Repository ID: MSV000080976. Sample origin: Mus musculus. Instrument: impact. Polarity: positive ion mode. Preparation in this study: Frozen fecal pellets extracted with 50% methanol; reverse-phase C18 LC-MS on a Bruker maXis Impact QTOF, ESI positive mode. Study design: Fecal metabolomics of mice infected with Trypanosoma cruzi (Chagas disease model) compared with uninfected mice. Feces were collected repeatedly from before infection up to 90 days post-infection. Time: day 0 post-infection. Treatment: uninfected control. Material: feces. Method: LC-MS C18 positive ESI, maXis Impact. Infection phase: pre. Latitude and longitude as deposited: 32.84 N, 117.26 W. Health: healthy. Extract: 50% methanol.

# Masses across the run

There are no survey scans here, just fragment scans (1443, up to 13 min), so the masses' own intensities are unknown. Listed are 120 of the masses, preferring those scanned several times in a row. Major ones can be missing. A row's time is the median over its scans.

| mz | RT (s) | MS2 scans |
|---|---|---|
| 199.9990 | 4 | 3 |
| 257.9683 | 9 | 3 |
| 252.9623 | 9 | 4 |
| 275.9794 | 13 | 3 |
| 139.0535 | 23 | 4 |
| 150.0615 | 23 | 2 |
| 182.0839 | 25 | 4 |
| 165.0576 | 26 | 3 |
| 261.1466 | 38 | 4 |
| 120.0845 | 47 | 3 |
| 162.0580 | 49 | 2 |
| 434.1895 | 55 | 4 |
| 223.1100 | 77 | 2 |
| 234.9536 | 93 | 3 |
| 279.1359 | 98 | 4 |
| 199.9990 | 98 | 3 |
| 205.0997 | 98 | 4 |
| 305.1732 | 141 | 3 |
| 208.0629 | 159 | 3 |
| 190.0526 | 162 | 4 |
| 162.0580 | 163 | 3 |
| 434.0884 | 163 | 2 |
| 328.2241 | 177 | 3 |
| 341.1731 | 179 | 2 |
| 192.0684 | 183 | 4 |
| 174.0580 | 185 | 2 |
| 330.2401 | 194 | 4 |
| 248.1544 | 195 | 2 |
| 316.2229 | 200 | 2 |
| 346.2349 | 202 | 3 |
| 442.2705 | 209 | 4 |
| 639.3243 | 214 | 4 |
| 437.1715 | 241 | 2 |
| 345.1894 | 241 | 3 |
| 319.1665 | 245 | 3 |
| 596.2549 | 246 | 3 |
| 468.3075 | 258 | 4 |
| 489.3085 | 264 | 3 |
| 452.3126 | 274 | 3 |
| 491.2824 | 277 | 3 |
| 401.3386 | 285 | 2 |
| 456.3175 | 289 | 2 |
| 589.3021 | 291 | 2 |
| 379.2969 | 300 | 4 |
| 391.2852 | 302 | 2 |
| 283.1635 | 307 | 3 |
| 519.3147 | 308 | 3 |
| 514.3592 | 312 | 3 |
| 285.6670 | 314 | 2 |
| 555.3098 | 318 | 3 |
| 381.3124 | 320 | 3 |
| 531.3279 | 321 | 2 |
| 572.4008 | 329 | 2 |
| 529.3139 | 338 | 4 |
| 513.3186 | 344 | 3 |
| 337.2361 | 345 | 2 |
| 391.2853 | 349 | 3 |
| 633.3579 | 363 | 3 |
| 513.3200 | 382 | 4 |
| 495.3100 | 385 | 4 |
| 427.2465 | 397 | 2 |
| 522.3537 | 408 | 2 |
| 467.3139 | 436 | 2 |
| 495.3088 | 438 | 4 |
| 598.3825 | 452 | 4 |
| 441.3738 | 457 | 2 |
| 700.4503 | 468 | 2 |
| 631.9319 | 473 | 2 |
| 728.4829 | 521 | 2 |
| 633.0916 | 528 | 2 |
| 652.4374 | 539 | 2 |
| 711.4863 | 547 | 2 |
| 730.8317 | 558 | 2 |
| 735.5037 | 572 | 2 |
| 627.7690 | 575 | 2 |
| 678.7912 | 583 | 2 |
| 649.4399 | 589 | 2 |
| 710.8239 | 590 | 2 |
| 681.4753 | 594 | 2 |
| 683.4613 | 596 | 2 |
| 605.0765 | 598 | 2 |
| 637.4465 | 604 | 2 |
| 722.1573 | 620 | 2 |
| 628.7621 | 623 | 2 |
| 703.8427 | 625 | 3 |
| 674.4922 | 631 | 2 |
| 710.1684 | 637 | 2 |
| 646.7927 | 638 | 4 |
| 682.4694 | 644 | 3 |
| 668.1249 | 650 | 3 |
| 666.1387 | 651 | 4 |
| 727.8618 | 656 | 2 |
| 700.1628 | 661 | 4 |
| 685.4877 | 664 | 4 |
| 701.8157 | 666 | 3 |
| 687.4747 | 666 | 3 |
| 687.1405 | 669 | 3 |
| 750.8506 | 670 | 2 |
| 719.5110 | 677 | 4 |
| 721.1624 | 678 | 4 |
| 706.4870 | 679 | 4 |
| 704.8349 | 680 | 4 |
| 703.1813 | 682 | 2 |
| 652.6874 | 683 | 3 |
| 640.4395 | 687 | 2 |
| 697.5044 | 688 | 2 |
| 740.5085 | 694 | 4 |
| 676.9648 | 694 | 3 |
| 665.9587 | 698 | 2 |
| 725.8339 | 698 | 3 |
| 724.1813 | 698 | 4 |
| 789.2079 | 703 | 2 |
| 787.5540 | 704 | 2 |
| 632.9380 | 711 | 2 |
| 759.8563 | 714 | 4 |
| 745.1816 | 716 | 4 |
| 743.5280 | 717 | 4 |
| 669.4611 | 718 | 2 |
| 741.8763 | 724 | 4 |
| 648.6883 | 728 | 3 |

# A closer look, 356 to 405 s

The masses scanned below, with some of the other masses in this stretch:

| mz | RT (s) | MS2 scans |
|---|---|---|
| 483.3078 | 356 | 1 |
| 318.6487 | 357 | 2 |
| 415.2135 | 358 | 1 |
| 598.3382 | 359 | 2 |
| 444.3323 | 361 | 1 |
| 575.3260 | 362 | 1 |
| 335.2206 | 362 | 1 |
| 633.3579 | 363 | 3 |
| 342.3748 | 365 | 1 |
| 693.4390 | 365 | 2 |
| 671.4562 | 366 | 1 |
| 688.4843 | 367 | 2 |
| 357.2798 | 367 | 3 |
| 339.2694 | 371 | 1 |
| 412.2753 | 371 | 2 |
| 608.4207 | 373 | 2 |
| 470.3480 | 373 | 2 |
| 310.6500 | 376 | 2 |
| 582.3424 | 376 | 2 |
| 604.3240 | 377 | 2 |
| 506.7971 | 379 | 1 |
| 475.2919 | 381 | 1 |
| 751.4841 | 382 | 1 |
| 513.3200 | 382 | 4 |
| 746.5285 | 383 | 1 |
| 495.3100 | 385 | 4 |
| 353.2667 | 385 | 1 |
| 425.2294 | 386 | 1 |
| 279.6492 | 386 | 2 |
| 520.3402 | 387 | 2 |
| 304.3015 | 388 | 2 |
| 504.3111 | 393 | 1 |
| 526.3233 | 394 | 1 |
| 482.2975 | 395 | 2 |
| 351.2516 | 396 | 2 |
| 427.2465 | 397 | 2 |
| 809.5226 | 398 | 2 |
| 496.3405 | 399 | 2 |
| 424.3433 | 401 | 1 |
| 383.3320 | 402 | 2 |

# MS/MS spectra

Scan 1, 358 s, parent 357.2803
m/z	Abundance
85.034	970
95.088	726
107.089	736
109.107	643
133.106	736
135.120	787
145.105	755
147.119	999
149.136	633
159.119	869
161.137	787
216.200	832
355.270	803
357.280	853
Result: Ion formula C24H37O2+; adduct and structure open. Some main peaks are unassigned, so the spectrum may be mixed.

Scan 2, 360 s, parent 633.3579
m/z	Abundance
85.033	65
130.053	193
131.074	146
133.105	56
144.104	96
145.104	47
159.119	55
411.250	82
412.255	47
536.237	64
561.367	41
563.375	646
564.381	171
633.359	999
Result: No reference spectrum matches. Formula: undetermined.

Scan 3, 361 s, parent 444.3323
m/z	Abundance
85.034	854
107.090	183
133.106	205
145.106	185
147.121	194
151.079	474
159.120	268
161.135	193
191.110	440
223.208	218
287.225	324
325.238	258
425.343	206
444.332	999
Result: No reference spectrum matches. Formula: undetermined.

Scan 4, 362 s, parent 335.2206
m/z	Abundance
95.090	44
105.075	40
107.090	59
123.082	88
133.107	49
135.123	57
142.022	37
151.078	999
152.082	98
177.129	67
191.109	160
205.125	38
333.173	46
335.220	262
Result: Ion formula probably C18H32NaO4+. This spectrum alone may not be enough to confirm it. Some main peaks are unassigned, so the spectrum may be mixed.

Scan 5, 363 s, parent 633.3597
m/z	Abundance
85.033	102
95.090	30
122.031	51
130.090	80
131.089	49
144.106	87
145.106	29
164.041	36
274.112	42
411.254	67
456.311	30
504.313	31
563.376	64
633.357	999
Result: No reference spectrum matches. Formula: undetermined.

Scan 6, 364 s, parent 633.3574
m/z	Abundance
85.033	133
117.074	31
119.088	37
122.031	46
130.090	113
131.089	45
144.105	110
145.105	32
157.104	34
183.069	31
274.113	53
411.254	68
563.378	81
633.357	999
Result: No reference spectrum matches. Formula: undetermined.

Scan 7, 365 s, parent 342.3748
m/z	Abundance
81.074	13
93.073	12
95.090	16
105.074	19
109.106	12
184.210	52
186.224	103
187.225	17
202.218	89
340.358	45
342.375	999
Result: Likely formula C22H48NO ([M]+, ion C22H48NO+). A better scan would help confirm this.
Peak formulas, by exact mass:
m/z 342.375 C22H48NO+ precursor
m/z 202.218 C12H28NO+ (loss of C10H20)
m/z 186.224 C12H28N+ (loss of C10H20O)
Structure candidates for C22H48NO [M]+, most likely first:
CCCCCCCCCC[N+](C)(C)CCCCCCCCCCO (in silico): 19%
other: 81%

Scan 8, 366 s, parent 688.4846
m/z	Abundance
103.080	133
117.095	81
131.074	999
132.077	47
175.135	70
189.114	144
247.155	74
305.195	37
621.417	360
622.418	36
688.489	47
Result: Ion formula C33H70NO13+; adduct and structure open. A better scan would help confirm this.
Peak formulas, by exact mass:
m/z 688.489 C33H70NO13+ precursor
m/z 189.114 C9H17O4+

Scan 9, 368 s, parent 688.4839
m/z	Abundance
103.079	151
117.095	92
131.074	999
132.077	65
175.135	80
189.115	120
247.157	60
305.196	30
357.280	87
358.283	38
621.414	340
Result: Ion formula C33H70NO13+; adduct and structure open. A better scan would help confirm this.
Peak formulas, by exact mass:
m/z 247.157 C12H23O5+
m/z 189.115 C9H17O4+

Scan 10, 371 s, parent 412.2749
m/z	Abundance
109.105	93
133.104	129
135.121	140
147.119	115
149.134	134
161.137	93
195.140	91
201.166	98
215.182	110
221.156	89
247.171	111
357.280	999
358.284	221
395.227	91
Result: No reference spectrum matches. Formula: undetermined.

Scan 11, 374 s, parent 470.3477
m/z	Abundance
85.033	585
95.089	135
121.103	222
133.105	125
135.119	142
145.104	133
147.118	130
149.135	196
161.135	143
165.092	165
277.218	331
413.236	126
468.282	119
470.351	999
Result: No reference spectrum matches. Formula: undetermined.

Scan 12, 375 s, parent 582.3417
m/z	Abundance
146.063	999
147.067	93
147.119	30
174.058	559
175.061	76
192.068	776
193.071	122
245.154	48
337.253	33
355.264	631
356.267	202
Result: Ion formula C34H48NO7+; adduct and structure open. A better scan would help confirm this.

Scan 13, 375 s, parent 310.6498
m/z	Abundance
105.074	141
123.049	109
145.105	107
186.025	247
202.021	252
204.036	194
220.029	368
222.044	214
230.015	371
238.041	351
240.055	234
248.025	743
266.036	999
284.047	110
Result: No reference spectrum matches. Formula: undetermined.

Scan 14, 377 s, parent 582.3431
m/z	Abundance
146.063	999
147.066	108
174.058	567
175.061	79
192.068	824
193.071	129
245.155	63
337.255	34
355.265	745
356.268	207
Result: Ion formula C34H48NO7+; adduct and structure open. A better scan would help confirm this.

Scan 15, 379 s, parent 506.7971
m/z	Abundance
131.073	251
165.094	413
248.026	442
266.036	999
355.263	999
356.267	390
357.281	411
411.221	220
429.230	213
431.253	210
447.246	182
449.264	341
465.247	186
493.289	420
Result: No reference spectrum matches. Formula: undetermined.

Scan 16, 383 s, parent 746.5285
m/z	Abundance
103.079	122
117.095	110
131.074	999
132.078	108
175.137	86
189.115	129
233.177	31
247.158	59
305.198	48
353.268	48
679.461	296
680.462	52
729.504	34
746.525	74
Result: Ion formula probably C36H76NO14+.
Peak formulas, by exact mass:
m/z 305.198 C15H29O6+
m/z 247.158 C12H23O5+

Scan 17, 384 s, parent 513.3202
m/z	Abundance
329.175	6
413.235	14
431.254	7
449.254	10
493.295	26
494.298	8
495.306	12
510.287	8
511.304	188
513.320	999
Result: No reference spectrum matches. Tentative formulas, best first: C26H45N2O8+ 0.12.

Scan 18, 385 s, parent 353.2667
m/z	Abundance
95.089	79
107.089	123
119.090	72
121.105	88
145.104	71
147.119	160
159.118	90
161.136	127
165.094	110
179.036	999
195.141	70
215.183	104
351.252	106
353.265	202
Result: Ion formula C19H38NaO4+; adduct and structure open. Another ion of the same compound would help confirm this. Some main peaks are unassigned, so the spectrum may be mixed.

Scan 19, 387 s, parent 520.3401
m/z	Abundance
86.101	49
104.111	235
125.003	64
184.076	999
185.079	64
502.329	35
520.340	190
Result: A weak lead: LPC 18:2, C26H50NO7P, [M+H]+. A better scan would help confirm this.
Peak formulas, by exact mass:
m/z 520.340 C26H51NO7P+ precursor
m/z 184.076 C5H15NO4P+

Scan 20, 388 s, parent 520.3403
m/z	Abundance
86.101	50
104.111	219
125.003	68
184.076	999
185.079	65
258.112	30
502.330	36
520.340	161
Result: A weak lead: LPC 18:2, C26H50NO7P, [M+H]+. A better scan would help confirm this.
Peak formulas, by exact mass:
m/z 520.340 C26H51NO7P+ precursor
m/z 184.076 C5H15NO4P+

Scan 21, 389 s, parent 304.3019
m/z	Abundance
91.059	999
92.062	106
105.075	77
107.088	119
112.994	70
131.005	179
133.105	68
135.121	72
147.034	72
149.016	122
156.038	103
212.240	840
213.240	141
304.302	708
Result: Ion formula C21H38N+; adduct and structure open. A better scan would help confirm this.

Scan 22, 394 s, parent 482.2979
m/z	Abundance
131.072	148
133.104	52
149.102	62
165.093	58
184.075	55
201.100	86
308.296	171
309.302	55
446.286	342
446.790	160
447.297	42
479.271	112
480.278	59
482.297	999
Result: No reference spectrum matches. Formula: undetermined.

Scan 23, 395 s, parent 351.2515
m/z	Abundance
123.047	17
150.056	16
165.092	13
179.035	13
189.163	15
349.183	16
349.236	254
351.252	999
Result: Ion formula C19H36NaO4+; adduct and structure open. Another ion of the same compound would help confirm this.

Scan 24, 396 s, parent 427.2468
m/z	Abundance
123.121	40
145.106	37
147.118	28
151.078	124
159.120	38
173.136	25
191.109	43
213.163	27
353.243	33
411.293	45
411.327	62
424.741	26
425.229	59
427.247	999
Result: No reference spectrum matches. Formula: undetermined.

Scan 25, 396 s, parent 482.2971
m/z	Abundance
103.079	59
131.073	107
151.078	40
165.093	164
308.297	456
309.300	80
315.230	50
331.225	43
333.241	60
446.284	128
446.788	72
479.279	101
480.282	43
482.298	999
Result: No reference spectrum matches. Formula: undetermined.

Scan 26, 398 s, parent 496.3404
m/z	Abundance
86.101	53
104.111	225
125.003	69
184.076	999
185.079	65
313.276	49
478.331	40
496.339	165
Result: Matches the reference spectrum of LPC 16:0: C24H50NO7P, ion [M+H]+. Belongs to lysophosphatidylcholine.
Peak formulas, by exact mass:
m/z 496.339 C24H51NO7P+ precursor
m/z 313.276 C19H37O3+ (loss of C5H14NO4P)
m/z 184.076 C5H15NO4P+

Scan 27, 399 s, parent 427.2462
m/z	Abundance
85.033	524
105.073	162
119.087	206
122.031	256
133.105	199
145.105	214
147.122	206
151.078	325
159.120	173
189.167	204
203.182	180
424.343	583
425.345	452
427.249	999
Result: Ion formula probably C24H36NaO5+. Some main peaks are unassigned, so the spectrum may be mixed.

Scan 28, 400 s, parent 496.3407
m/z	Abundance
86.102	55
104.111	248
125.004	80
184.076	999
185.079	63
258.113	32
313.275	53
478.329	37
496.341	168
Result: Ion formula C24H51NO7P+; adduct and structure open. A better scan would help confirm this.
Peak formulas, by exact mass:
m/z 496.341 C24H51NO7P+ precursor
m/z 184.076 C5H15NO4P+

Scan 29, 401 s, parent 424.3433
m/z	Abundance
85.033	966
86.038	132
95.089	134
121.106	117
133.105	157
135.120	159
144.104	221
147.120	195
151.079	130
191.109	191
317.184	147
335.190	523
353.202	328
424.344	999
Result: Ion formula probably C25H46NO4+. Some main peaks are unassigned, so the spectrum may be mixed.

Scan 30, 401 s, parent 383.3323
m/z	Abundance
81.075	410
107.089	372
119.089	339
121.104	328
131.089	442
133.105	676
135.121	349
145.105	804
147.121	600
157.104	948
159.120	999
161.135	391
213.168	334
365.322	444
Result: Ion formula C27H43O+; adduct and structure open. Some main peaks are unassigned, so the spectrum may be mixed.

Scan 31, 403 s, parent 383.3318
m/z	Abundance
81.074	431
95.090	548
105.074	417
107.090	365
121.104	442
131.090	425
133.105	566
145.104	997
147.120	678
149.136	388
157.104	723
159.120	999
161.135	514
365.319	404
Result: Ion formula C27H43O+; adduct and structure open. A better scan would help confirm this. Some main peaks are unassigned, so the spectrum may be mixed.

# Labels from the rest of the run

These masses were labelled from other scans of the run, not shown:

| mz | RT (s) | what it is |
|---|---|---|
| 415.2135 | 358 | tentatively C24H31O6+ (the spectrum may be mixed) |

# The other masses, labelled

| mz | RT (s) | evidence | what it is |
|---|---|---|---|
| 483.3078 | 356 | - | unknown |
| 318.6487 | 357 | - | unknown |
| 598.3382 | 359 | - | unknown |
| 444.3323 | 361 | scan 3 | unknown |
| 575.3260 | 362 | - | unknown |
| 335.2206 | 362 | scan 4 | tentatively C18H32NaO4+ (the spectrum may be mixed) |
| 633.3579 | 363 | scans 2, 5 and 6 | unknown |
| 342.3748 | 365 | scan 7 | probably C22H48NO [M]+ |
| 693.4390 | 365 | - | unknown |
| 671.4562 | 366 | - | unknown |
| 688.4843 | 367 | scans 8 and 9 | probably C33H70NO13+ |
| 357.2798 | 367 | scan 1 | probably C24H37O2+ (the spectrum may be mixed) |
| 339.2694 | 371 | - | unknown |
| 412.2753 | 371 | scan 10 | unknown |
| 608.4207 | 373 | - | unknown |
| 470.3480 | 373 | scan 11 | unknown |
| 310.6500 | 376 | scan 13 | unknown |
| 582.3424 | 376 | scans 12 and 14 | probably C34H48NO7+ |
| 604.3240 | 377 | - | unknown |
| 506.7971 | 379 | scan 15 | unknown |
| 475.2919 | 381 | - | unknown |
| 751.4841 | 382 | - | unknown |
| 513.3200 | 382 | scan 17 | unknown |
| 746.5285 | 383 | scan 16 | tentatively C36H76NO14+ |
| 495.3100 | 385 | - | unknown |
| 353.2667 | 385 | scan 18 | probably C19H38NaO4+ (the spectrum may be mixed) |
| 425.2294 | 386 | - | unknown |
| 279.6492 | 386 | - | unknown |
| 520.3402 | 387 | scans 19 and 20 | tentatively LPC 18:2, C26H50NO7P [M+H]+ |
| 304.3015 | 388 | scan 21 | probably C21H38N+ |
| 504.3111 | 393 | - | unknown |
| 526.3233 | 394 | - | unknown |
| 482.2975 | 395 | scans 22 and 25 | unknown |
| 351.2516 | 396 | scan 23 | probably C19H36NaO4+ |
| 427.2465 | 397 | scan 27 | tentatively C24H36NaO5+ (the spectrum may be mixed) |
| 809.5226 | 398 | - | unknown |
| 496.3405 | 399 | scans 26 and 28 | putatively LPC 16:0, C24H50NO7P [M+H]+ |
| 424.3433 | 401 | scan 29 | tentatively C25H46NO4+ (the spectrum may be mixed) |
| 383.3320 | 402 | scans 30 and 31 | probably C27H43O+ (the spectrum may be mixed) |